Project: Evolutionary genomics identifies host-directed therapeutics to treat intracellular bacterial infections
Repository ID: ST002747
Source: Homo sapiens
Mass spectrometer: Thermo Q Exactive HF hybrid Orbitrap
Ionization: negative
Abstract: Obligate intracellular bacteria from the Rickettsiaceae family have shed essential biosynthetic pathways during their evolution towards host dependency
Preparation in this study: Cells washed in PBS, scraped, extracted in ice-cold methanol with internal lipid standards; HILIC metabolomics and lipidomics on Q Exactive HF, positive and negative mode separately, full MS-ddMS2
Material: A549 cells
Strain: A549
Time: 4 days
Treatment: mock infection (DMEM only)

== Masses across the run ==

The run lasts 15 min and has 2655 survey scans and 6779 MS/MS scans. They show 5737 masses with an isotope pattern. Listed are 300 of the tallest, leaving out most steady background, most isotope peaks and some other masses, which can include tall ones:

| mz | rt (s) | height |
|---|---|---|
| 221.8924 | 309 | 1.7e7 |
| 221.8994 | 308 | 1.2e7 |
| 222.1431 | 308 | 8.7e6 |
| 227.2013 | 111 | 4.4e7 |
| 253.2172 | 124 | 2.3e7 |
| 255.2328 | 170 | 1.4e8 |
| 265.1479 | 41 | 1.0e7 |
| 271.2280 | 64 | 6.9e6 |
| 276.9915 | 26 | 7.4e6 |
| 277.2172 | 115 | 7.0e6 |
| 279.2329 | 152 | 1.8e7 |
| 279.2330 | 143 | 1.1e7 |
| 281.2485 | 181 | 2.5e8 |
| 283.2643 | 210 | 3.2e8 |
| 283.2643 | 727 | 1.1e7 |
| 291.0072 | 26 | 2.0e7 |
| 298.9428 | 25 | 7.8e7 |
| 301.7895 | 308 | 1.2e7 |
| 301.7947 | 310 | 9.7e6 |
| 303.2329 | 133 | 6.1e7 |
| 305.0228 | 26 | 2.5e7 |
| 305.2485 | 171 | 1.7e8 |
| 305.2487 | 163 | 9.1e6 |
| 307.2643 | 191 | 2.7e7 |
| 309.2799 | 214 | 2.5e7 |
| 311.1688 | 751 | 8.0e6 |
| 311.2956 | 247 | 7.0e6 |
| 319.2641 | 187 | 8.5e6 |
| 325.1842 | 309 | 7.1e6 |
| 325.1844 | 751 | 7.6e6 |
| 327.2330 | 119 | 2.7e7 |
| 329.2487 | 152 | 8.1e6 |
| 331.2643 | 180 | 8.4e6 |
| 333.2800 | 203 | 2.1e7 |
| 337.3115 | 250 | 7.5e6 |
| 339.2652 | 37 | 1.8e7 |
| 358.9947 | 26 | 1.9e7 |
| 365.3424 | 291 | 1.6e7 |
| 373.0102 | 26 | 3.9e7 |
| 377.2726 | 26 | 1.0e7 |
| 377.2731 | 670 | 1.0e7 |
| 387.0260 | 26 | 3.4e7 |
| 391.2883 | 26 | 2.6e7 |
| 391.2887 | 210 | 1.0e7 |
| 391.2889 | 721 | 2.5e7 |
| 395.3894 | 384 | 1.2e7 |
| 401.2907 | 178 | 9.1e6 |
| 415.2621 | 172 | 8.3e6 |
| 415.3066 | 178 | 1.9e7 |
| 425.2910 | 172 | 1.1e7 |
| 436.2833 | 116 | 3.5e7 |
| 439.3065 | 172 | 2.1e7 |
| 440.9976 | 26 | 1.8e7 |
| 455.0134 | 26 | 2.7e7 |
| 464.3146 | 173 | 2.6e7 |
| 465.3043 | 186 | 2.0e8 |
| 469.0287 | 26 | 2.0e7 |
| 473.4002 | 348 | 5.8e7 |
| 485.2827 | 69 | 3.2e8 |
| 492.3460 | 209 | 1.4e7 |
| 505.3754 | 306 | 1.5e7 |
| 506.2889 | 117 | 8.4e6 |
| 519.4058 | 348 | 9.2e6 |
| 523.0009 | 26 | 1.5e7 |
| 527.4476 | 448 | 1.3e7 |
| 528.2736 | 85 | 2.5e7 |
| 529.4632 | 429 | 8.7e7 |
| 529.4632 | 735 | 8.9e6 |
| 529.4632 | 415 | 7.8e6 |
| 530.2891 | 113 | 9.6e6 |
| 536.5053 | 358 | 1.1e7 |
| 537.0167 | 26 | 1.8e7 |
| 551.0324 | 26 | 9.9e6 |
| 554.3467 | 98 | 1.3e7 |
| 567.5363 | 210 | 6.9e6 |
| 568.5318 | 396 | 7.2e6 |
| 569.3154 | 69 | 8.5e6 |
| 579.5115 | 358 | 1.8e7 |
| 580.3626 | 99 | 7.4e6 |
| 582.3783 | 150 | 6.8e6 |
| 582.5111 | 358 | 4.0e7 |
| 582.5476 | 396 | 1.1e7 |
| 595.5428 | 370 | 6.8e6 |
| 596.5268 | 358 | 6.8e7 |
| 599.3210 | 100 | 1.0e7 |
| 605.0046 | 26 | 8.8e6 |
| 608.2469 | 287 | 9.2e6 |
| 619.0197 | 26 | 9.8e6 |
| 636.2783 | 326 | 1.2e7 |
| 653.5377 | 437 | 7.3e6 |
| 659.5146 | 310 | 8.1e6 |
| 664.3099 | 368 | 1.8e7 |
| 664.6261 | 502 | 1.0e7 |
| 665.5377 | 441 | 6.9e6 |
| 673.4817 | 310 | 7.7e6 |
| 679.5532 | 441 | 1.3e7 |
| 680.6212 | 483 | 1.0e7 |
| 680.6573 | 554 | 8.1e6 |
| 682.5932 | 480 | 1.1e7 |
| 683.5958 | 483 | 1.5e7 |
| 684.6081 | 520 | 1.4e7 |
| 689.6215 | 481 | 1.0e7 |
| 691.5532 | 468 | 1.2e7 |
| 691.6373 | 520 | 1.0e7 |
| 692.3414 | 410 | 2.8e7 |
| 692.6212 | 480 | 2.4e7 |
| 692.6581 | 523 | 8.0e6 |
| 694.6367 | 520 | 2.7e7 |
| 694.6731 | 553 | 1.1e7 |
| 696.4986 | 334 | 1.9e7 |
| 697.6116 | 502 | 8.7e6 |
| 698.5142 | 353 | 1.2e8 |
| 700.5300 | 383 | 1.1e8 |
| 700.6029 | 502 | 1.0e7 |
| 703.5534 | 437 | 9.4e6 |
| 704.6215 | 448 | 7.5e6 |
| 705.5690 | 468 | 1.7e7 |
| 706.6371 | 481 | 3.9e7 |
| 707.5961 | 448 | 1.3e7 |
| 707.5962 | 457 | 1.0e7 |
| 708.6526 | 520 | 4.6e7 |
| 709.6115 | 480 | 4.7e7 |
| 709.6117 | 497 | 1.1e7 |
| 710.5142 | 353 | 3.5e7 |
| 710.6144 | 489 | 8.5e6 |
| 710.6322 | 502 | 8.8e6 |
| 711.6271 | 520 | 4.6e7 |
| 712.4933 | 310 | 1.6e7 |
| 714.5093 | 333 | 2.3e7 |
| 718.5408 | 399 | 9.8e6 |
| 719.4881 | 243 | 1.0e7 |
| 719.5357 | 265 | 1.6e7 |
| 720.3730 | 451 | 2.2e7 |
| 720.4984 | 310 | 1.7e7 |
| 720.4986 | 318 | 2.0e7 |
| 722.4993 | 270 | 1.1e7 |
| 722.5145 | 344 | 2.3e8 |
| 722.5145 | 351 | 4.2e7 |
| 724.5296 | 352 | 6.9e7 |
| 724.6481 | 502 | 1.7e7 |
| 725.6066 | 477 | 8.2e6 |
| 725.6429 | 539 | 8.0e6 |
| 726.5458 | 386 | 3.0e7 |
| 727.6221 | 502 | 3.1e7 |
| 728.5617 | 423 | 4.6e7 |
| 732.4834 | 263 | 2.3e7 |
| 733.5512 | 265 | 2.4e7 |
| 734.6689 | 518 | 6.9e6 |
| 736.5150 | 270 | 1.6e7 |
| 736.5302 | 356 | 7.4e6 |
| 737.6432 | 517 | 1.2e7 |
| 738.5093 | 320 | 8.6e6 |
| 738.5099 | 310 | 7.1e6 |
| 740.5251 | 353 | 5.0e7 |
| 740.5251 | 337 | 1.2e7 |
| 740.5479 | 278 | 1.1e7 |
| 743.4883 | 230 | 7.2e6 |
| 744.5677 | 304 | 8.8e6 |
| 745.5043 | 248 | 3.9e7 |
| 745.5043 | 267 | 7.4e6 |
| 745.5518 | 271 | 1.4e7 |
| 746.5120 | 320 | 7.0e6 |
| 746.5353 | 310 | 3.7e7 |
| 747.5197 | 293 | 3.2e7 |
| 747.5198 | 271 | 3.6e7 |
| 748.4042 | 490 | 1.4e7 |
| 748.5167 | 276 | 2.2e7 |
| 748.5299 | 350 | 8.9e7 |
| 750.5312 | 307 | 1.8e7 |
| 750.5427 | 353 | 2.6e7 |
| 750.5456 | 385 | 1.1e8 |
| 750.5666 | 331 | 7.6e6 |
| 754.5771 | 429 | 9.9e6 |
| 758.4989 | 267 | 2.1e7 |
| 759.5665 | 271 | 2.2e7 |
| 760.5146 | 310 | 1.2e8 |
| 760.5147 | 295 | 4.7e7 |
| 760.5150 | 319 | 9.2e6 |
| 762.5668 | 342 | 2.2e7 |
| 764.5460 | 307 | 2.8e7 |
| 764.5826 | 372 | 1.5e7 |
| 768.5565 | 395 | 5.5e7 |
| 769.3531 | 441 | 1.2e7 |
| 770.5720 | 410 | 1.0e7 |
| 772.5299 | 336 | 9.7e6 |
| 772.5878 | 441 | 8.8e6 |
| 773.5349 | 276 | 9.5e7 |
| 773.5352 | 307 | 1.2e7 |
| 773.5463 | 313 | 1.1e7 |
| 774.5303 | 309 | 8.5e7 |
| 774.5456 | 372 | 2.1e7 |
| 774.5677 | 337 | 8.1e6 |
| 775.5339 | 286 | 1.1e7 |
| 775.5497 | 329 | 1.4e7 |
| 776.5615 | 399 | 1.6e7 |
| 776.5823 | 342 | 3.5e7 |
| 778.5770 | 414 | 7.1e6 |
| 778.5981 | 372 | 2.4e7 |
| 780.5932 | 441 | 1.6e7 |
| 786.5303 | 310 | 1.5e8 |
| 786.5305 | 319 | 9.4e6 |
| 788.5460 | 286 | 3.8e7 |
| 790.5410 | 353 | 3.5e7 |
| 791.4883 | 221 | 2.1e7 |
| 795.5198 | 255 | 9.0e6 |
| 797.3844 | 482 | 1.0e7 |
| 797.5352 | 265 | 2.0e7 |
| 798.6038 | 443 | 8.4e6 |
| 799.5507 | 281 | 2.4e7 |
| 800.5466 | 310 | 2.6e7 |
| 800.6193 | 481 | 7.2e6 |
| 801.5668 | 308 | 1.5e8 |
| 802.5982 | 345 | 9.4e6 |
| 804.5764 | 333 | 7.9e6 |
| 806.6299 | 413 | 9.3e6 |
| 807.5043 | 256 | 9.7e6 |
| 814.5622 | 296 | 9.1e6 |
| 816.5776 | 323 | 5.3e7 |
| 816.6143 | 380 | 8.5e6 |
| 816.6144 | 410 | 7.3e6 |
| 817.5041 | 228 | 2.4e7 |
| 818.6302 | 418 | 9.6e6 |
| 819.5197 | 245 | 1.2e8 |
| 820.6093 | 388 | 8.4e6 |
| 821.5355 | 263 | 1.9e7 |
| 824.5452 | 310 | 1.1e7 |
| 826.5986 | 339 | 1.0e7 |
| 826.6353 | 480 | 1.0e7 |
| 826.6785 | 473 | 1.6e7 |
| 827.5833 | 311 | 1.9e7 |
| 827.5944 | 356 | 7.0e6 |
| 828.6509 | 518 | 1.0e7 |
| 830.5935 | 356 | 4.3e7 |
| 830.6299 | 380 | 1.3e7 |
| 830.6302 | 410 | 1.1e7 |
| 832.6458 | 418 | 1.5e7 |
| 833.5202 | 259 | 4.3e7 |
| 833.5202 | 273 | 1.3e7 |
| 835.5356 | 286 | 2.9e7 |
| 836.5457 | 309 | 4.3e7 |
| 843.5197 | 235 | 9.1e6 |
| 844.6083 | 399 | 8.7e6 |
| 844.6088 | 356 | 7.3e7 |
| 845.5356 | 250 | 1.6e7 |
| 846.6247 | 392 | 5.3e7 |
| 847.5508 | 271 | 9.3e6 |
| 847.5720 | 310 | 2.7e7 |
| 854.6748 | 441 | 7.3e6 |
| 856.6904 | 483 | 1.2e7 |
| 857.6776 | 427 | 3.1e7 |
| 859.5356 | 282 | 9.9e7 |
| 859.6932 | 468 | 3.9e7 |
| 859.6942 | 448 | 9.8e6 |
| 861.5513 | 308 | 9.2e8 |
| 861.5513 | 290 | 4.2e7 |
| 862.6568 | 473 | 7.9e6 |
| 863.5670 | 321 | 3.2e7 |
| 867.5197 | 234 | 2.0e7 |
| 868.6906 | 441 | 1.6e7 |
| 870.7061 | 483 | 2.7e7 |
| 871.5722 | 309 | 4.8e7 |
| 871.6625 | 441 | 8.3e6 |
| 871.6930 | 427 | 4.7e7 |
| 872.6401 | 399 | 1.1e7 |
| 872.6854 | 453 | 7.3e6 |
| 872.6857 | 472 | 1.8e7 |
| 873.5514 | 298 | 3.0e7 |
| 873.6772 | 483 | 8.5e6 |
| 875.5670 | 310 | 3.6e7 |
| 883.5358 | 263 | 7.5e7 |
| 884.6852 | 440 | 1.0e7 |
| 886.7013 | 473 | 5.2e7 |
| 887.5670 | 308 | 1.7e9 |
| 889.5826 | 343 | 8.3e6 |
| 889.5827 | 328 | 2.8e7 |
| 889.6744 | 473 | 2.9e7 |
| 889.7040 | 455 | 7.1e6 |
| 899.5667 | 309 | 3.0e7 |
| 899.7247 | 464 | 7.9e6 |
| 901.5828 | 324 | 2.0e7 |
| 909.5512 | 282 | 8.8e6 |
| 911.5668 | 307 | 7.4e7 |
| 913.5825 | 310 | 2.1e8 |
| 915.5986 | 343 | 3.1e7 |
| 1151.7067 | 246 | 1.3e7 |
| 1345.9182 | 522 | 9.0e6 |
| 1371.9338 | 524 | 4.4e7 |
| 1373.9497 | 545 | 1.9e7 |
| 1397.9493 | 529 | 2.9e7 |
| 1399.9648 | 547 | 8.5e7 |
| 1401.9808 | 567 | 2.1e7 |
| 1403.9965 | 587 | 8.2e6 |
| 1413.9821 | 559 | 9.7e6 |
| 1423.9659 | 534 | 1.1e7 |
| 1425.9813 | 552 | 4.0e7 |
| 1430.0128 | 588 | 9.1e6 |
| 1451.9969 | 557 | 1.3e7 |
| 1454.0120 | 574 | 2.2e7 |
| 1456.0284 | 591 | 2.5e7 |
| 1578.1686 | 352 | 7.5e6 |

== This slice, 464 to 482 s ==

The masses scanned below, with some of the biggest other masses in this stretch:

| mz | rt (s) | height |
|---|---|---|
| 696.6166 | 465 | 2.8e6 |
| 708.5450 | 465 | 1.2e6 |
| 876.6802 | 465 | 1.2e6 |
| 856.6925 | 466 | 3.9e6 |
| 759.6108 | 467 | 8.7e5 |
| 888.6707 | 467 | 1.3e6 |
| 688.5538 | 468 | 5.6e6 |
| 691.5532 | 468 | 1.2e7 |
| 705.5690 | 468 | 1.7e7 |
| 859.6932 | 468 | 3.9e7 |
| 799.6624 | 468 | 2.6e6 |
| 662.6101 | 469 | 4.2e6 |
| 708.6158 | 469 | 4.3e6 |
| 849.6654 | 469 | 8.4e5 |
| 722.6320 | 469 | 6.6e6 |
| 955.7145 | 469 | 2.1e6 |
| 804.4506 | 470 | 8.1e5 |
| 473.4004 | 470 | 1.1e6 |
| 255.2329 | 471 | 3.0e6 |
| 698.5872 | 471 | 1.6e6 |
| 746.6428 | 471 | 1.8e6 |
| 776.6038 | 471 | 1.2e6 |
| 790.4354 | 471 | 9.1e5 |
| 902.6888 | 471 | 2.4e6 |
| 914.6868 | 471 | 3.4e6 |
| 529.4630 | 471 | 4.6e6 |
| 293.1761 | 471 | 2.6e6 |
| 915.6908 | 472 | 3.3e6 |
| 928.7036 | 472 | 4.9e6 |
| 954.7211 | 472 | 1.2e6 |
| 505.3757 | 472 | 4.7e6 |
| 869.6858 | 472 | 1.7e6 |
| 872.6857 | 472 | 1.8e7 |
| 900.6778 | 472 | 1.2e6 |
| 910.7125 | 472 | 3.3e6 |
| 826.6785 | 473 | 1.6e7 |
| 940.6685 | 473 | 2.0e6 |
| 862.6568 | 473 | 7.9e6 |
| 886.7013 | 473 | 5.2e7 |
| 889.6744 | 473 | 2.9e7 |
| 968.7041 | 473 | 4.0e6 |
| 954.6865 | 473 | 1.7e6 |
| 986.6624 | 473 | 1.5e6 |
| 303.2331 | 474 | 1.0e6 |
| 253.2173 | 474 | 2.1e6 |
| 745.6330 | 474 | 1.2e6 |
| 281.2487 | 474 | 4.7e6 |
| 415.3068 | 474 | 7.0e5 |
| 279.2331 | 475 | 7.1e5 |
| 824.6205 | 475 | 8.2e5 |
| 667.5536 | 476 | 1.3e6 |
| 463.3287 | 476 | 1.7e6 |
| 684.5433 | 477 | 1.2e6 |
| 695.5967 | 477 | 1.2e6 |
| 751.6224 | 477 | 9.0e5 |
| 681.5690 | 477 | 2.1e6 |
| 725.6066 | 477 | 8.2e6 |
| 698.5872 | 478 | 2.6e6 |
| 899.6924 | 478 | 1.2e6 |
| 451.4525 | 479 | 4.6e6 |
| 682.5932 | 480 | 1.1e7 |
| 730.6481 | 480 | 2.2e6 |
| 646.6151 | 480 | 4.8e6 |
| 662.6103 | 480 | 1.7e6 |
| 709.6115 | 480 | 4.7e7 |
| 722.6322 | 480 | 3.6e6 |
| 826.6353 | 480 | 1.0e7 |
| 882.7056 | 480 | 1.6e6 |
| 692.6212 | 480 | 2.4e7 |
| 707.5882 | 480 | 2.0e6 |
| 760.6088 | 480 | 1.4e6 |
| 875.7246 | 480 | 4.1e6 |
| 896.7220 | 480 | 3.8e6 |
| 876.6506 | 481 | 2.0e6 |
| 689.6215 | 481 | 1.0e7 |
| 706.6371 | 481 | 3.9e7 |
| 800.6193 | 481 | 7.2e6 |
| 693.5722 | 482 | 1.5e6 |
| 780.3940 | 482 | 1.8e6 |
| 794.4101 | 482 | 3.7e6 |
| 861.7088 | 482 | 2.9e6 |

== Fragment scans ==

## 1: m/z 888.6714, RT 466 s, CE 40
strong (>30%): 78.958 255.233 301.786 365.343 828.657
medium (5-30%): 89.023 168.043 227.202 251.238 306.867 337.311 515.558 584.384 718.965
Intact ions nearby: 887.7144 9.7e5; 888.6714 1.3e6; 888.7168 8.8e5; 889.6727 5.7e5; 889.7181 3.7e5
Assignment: Ion C49H95NO10P-, likely [M+HCOO]- of C48H94NO8P; structure open. (p = 0.95). Class: Glycerophospholipids.
Fragment ions: 89.023 C3H5O3-; 168.043 C4H11NO4P-; 227.202 C14H27O2-; 251.238 C17H31O-; 255.233 C16H31O2-; 337.311 C22H41O2-; 365.343 C24H45O2-

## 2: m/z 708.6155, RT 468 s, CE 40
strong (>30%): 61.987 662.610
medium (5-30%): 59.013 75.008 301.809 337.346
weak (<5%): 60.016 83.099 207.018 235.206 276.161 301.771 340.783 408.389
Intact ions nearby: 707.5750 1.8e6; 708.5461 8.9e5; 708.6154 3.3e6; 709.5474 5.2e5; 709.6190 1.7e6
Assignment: Composition C43H82NO6-; not identified further. (p = 0.97). Class: Fatty Acyls.
Fragment ions: 75.008 C2H3O3-; 337.346 C23H45O-; 662.610 C42H80NO4- (CH2O2 lost)

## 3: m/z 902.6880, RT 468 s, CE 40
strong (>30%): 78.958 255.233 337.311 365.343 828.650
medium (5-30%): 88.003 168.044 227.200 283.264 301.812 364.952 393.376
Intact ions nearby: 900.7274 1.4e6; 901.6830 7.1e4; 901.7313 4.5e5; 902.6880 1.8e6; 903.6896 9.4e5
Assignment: [M+CH3COO]- of PC 16:0_24:1, C48H94NO8P (rule-based lipid annotation). Chain lengths come from the fragments; sn-positions and double-bond positions are open.
Fragment ions: 78.958 O3P-; 88.003 C2H2NO3-; 168.044 C4H11NO4P-; 227.200 C14H27O2-; 255.233 C16H31O2-; 283.264 C18H35O2-; 337.311 C22H41O2-; 365.343 C24H45O2-; 828.650 C47H91NO8P- (C3H6O2 lost)

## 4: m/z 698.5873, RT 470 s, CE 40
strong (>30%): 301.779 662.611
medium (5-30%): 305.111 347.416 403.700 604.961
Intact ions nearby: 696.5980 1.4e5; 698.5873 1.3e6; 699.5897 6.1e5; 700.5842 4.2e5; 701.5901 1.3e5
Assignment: Best ion formula, uncertain: C42H81ClNO4-. This ion alone may not settle the call. Much of the strong signal is not assigned to this ion.

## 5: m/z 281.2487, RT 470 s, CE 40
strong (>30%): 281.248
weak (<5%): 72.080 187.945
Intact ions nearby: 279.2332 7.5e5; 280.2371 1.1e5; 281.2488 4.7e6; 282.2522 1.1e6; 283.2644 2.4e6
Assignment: Best ion formula, uncertain: C18H33O2-. A better scan would help confirm this.

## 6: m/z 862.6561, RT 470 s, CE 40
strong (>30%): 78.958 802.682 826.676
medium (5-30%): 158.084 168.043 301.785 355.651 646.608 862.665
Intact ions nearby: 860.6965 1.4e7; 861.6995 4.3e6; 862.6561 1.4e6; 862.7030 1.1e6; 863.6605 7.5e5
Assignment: Composition C48H93ClNO9-; not identified further. This ion alone may not settle the call.

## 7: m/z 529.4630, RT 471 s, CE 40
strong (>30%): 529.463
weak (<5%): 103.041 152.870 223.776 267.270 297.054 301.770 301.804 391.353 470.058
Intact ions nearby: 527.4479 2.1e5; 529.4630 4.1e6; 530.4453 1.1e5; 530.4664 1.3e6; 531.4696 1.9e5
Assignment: Best ion formula, uncertain: C35H61O3-. A better scan would help confirm this.

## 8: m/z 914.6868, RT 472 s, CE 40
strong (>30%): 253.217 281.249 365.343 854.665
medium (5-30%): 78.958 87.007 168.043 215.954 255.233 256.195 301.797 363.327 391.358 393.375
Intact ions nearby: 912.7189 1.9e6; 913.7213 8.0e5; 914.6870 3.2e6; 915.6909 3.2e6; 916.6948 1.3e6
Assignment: Level 3: PC 42:2 | C50H96NO8P | [M+HCOO]-.
Fragment ions: 78.958 O3P-; 168.043 C4H11NO4P-; 253.217 C16H29O2-; 255.233 C16H31O2-; 281.249 C18H33O2-; 363.327 C24H43O2-; 365.343 C24H45O2-; 391.358 C26H47O2-; 854.665 C49H93NO8P- (C2H4O2 lost)

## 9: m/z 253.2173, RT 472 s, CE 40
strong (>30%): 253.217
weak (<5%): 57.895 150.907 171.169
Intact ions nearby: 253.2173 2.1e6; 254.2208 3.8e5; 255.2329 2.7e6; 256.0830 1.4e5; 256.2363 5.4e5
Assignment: Best ion formula, uncertain: C16H29O2-. A better scan would help confirm this.

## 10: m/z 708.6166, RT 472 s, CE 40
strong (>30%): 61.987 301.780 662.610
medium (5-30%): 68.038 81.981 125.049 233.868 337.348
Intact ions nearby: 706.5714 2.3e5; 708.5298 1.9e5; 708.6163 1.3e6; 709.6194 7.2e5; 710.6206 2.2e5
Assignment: Composition C43H82NO6-; not identified further.

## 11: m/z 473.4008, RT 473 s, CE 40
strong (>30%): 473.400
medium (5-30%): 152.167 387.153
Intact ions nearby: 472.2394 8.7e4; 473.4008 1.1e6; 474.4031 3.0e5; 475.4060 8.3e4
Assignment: Best ion formula, uncertain: C31H53O3-. A better scan would help confirm this.

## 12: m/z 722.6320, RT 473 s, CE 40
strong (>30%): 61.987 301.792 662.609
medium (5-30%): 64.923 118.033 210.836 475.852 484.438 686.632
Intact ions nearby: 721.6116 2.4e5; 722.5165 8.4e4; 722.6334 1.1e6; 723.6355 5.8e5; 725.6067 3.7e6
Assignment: Appears at about the same time as scan 2, and together they fit one molecule, C42H81NO4, as [M+HCOO]- there and [M+CH3COO]- here. So this ion is probably C44H84NO6-.

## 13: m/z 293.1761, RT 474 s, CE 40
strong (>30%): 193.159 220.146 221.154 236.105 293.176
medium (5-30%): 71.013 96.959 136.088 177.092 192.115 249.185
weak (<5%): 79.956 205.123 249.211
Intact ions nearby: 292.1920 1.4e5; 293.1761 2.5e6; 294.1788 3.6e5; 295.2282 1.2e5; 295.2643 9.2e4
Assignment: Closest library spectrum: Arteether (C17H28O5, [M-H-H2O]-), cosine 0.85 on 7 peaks; too weak to name it. Candidate ion formulas, none certain: C17H25O4-, score 0.92. Assuming C17H25O4-: peaks explained: 221.154 C14H21O2-, 205.123 C13H17O2-, 193.159 C13H21O-, 177.092 C11H13O2-. Mass differences fit CO2 to 249.185.

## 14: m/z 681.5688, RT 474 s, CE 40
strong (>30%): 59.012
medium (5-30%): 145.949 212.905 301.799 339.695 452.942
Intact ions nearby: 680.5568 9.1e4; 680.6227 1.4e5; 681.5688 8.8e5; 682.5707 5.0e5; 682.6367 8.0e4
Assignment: Best ion formula, uncertain: C41H77O7-.

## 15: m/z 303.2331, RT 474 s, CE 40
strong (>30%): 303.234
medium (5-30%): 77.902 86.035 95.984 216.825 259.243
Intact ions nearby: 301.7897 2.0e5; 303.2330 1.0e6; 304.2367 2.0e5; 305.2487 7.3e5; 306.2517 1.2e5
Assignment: Best ion formula, uncertain: C20H31O2-. May be an in-source fragment.

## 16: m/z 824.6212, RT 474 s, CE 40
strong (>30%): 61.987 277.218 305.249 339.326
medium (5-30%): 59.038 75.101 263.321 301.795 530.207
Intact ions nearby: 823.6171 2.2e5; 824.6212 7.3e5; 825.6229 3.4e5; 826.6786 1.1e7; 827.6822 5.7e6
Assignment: Composition C47H87NO8P-; not identified further.

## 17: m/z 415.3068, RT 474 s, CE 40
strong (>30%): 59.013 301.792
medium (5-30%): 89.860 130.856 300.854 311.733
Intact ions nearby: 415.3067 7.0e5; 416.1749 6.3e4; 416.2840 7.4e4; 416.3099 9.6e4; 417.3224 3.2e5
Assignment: Best ion formula, uncertain: C23H43O6-. A better scan would help confirm this. Much of the strong signal is not assigned to this ion.

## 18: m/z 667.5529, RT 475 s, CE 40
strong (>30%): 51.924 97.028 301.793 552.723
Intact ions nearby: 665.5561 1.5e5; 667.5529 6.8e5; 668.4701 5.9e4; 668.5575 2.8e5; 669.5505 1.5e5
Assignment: Comes out with scan 14, and together they fit one molecule, C39H74O5, as [M+CH3COO]- there and [M+HCOO]- here. That would make the ion C40H75O7-.

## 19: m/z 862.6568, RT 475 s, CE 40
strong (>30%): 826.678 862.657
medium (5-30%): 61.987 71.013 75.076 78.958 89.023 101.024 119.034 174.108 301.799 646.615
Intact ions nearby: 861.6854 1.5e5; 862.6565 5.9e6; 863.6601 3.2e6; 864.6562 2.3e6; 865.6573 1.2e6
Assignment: Best ion formula, uncertain: C48H93ClNO9-. (p = 0.75).
Fragment ions: 89.023 C3H5O3-; 101.024 C4H5O3-; 119.034 C4H7O4-; 646.615 C42H80NO3-; 826.678 C48H92NO9- (HCl lost); 862.657 precursor

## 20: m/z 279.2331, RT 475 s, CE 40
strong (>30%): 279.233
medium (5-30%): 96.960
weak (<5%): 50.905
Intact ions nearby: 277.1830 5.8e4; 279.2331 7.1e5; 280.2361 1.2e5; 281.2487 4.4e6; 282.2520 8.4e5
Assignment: Composition C18H31O2-; not identified further. May be an in-source fragment.

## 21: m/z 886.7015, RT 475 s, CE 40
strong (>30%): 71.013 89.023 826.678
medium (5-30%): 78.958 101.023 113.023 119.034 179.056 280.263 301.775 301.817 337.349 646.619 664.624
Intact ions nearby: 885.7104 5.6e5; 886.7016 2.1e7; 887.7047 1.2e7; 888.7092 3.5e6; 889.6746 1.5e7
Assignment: Comes out with scan 6, and the two masses fit one molecule, C48H93NO9, as [M+Cl]- there and [M+CH3COO]- here. That would make the ion C50H96NO11-.

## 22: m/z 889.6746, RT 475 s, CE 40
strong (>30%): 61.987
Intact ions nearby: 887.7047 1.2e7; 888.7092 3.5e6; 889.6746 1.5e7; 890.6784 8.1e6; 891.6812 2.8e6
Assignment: Comes out with scan 6, and the two masses fit one molecule, C48H93NO9, as [M+Cl]- there and [M+NO3]- here. Going by this scan only: Best ion formula, uncertain: C49H95NO10P-. The selected precursor is its M+1 isotope peak.

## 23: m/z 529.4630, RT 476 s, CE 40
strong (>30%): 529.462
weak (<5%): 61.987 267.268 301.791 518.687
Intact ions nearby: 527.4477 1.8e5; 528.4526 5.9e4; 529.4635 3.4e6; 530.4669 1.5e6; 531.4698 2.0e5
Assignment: Best ion formula, uncertain: C35H61O3-. A better scan would help confirm this.

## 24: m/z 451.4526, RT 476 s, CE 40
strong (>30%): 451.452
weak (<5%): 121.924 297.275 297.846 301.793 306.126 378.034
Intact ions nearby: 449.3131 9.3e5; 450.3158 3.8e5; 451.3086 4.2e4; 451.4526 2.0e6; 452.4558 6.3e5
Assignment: Best ion formula, uncertain: C30H59O2-. A better scan would help confirm this.

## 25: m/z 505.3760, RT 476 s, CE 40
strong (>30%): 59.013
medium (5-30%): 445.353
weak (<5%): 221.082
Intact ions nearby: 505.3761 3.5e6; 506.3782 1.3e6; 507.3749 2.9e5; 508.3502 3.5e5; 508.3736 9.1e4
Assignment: Best ion formula, uncertain: C27H53O8-. A better scan would help confirm this.

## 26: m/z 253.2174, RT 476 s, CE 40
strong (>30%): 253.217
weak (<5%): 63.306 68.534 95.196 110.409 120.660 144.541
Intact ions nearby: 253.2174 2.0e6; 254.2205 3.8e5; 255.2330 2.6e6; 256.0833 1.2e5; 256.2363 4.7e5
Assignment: Best ion formula, uncertain: C16H29O2-. A better scan would help confirm this.

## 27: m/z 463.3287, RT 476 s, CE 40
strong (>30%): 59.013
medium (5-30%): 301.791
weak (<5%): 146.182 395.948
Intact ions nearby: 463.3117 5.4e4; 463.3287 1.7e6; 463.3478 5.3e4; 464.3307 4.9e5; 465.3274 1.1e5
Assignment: Best ion formula, uncertain: C24H47O8-.

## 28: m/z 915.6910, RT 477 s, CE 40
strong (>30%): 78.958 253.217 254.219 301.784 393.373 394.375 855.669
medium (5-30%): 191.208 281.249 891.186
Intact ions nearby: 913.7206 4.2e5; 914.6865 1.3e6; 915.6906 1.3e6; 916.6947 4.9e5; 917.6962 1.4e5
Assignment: Lipid PC 42:2 (C50H96NO8P, [M+HCOO]-); chains and positions are not fixed. The selected precursor is its M+1 isotope peak. (p = 0.90)

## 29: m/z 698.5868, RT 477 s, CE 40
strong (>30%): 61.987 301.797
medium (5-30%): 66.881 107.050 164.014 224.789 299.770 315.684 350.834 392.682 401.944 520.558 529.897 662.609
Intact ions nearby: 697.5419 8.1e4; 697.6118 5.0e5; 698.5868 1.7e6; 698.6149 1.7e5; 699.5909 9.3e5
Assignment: Likely inorganic or metal-containing ion. (p = 0.65)

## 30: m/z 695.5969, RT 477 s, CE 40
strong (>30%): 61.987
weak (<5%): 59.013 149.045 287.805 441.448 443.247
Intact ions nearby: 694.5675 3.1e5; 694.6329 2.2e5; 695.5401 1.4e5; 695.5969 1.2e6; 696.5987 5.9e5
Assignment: Likely inorganic or metal-containing ion. (p = 0.65)

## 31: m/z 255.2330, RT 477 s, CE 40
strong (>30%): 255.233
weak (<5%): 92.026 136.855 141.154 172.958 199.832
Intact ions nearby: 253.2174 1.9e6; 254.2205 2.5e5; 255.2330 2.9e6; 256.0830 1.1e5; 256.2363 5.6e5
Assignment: Best ion formula, uncertain: C16H31O2-. A better scan would help confirm this.

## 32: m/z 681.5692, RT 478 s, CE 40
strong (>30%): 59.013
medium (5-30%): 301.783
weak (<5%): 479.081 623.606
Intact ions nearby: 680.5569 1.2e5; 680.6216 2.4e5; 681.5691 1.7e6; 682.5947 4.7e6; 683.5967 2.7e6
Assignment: Composition C41H77O7-; not identified further.

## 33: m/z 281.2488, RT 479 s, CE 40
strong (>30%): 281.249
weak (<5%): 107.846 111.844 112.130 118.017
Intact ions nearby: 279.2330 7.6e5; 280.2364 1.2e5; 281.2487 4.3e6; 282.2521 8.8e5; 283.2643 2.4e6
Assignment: Best ion formula, uncertain: C18H33O2-. May be an in-source fragment.

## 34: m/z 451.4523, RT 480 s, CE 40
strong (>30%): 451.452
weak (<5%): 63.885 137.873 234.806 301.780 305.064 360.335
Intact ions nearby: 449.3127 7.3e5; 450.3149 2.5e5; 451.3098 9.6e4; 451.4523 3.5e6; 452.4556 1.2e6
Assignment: Best ion formula, uncertain: C30H59O2-. A better scan would help confirm this.

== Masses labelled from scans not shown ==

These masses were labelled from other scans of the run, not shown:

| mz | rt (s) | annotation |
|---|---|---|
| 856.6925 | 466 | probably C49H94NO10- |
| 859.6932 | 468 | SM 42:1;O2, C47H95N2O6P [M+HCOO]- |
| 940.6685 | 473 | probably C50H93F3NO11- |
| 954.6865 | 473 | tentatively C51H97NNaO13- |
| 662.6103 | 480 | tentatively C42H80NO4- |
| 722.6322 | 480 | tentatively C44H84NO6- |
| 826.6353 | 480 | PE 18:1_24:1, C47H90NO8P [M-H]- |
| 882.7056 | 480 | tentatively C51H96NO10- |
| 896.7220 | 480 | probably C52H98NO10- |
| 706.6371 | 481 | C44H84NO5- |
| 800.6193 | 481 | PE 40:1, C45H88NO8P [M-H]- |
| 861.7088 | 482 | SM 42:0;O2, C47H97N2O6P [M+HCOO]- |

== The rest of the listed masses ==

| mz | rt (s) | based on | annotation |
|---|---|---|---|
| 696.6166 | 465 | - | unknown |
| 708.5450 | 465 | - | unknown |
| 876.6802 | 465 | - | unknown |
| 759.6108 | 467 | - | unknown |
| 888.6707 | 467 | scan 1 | probably C48H94NO8P [M+HCOO]- |
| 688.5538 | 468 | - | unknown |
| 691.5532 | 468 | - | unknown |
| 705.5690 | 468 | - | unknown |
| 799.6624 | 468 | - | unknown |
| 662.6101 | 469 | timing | probably [M-H]- of the molecule that gives 722.6320 (tentatively C42H81NO4) |
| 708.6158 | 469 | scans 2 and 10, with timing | probably [M+HCOO]- of the molecule that gives 722.6320 (tentatively C42H81NO4) |
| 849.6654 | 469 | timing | probably [M+Cl]- of the molecule that gives 859.6932 (SM 42:1;O2) |
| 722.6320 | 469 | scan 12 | tentatively C44H84NO6-, which with 662.6101, 708.6158, 698.5872 and 776.6038 fits [M+CH3COO]- of C42H81NO4 |
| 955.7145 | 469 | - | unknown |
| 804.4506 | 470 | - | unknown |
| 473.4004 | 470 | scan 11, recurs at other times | tentatively C31H53O3- (perhaps background, or a peak's tail) |
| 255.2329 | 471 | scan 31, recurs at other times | tentatively C16H31O2- (perhaps background, or a peak's tail) |
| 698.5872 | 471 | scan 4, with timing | probably [M+Cl]- of the molecule that gives 722.6320 (tentatively C42H81NO4) |
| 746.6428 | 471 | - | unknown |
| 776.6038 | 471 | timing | probably [M+CF3COO]- of the molecule that gives 722.6320 (tentatively C42H81NO4) |
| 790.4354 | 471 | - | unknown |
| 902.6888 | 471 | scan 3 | PC 16:0_24:1, C48H94NO8P [M+CH3COO]- |
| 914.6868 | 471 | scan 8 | PC 42:2, C50H96NO8P [M+HCOO]- |
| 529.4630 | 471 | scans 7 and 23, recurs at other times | tentatively C35H61O3- (perhaps background, or a peak's tail) |
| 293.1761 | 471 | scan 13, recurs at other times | unknown (perhaps background, or a peak's tail) |
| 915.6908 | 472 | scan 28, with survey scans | probably an isotope peak of 914.6868 |
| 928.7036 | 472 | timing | probably [M+CH3COO]- of the molecule that gives 914.6868 (PC 42:2) |
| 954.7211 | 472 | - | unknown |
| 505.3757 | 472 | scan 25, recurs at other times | tentatively C27H53O8- (perhaps background, or a peak's tail) |
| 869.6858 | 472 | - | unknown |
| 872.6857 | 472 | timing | probably [M+HCOO]- of the molecule that gives 886.7013 (C48H93NO9) |
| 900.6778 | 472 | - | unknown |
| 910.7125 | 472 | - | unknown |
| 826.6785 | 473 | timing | probably [M-H]- of the molecule that gives 886.7013 (C48H93NO9) |
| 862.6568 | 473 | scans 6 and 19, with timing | probably [M+Cl]- of the molecule that gives 886.7013 (C48H93NO9) |
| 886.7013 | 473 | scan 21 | probably C50H96NO11-, which with 826.6785, 872.6857, 862.6568 and 889.6744 fits [M+CH3COO]- of C48H93NO9 |
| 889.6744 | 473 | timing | probably [M+NO3]- of the molecule that gives 886.7013 (C48H93NO9) |
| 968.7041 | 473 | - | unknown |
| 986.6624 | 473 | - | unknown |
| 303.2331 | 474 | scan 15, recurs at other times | tentatively C20H31O2- (perhaps background, or a peak's tail) |
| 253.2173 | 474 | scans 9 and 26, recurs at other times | tentatively C16H29O2- (perhaps background, or a peak's tail) |
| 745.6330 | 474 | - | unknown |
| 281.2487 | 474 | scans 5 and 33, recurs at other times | tentatively C18H33O2- (perhaps background, or a peak's tail) |
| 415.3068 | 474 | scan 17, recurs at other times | tentatively C23H43O6- (the spectrum may be mixed) (perhaps background, or a peak's tail) |
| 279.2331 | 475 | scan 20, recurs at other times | probably C18H31O2- (perhaps background, or a peak's tail) |
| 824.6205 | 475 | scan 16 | probably C47H87NO8P- |
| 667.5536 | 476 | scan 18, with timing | probably [M+HCOO]- of the molecule that gives 681.5690 (tentatively C39H74O5) |
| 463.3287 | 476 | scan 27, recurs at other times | tentatively C24H47O8- (perhaps background, or a peak's tail) |
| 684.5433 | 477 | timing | probably [M+NO3]- of the molecule that gives 681.5690 (tentatively C39H74O5) |
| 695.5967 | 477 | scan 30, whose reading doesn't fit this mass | unknown |
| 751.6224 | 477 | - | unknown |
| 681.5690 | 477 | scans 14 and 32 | tentatively C41H77O7-, which with 667.5536 and 684.5433 fits [M+CH3COO]- of C39H74O5 |
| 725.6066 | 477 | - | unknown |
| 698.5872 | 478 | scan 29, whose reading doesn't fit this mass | unknown |
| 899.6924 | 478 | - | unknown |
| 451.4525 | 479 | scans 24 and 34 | tentatively C30H59O2- |
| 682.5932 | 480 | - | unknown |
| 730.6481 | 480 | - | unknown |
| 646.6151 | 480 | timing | probably [M-H]- of the molecule that gives 706.6371 (C42H81NO3) |
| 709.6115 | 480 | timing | probably [M+NO3]- of the molecule that gives 706.6371 (C42H81NO3) |
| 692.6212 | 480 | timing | probably [M+HCOO]- of the molecule that gives 706.6371 (C42H81NO3) |
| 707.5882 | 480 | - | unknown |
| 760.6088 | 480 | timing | probably [M+CF3COO]- of the molecule that gives 706.6371 (C42H81NO3) |
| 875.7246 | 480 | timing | probably [M+CH3COO]- of the molecule that gives 861.7088 (SM 42:0;O2) |
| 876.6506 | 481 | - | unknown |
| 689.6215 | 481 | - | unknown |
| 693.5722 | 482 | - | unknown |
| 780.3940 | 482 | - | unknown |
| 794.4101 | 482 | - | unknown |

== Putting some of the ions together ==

- At 468 s, 2 masses probably come from one molecule, SM 42:1;O2 (C47H95N2O6P): 859.6932 [M+HCOO]- and 849.6654 [M+Cl]-.
- At 469 s, 5 masses probably come from one molecule, C42H81NO4: 722.6320 [M+CH3COO]-, 662.6101 [M-H]-, 708.6158 [M+HCOO]-, 698.5872 [M+Cl]- and 776.6038 [M+CF3COO]-.
- At 471 s, 2 masses probably come from one molecule, PC 42:2 (C50H96NO8P): 914.6868 [M+HCOO]- and 928.7036 [M+CH3COO]-.
- At 473 s, 5 masses probably come from one molecule, C48H93NO9: 886.7013 [M+CH3COO]-, 826.6785 [M-H]-, 872.6857 [M+HCOO]-, 862.6568 [M+Cl]- and 889.6744 [M+NO3]-.
- At 477 s, 3 masses probably come from one molecule, C39H74O5: 681.5690 [M+CH3COO]-, 667.5536 [M+HCOO]- and 684.5433 [M+NO3]-.
- At 481 s, 5 masses probably come from one molecule, C42H81NO3: 706.6371 [M+CH3COO]-, 646.6151 [M-H]-, 692.6212 [M+HCOO]-, 709.6115 [M+NO3]- and 760.6088 [M+CF3COO]-.
- At 482 s, 2 masses probably come from one molecule, SM 42:0;O2 (C47H97N2O6P): 861.7088 [M+HCOO]- and 875.7246 [M+CH3COO]-.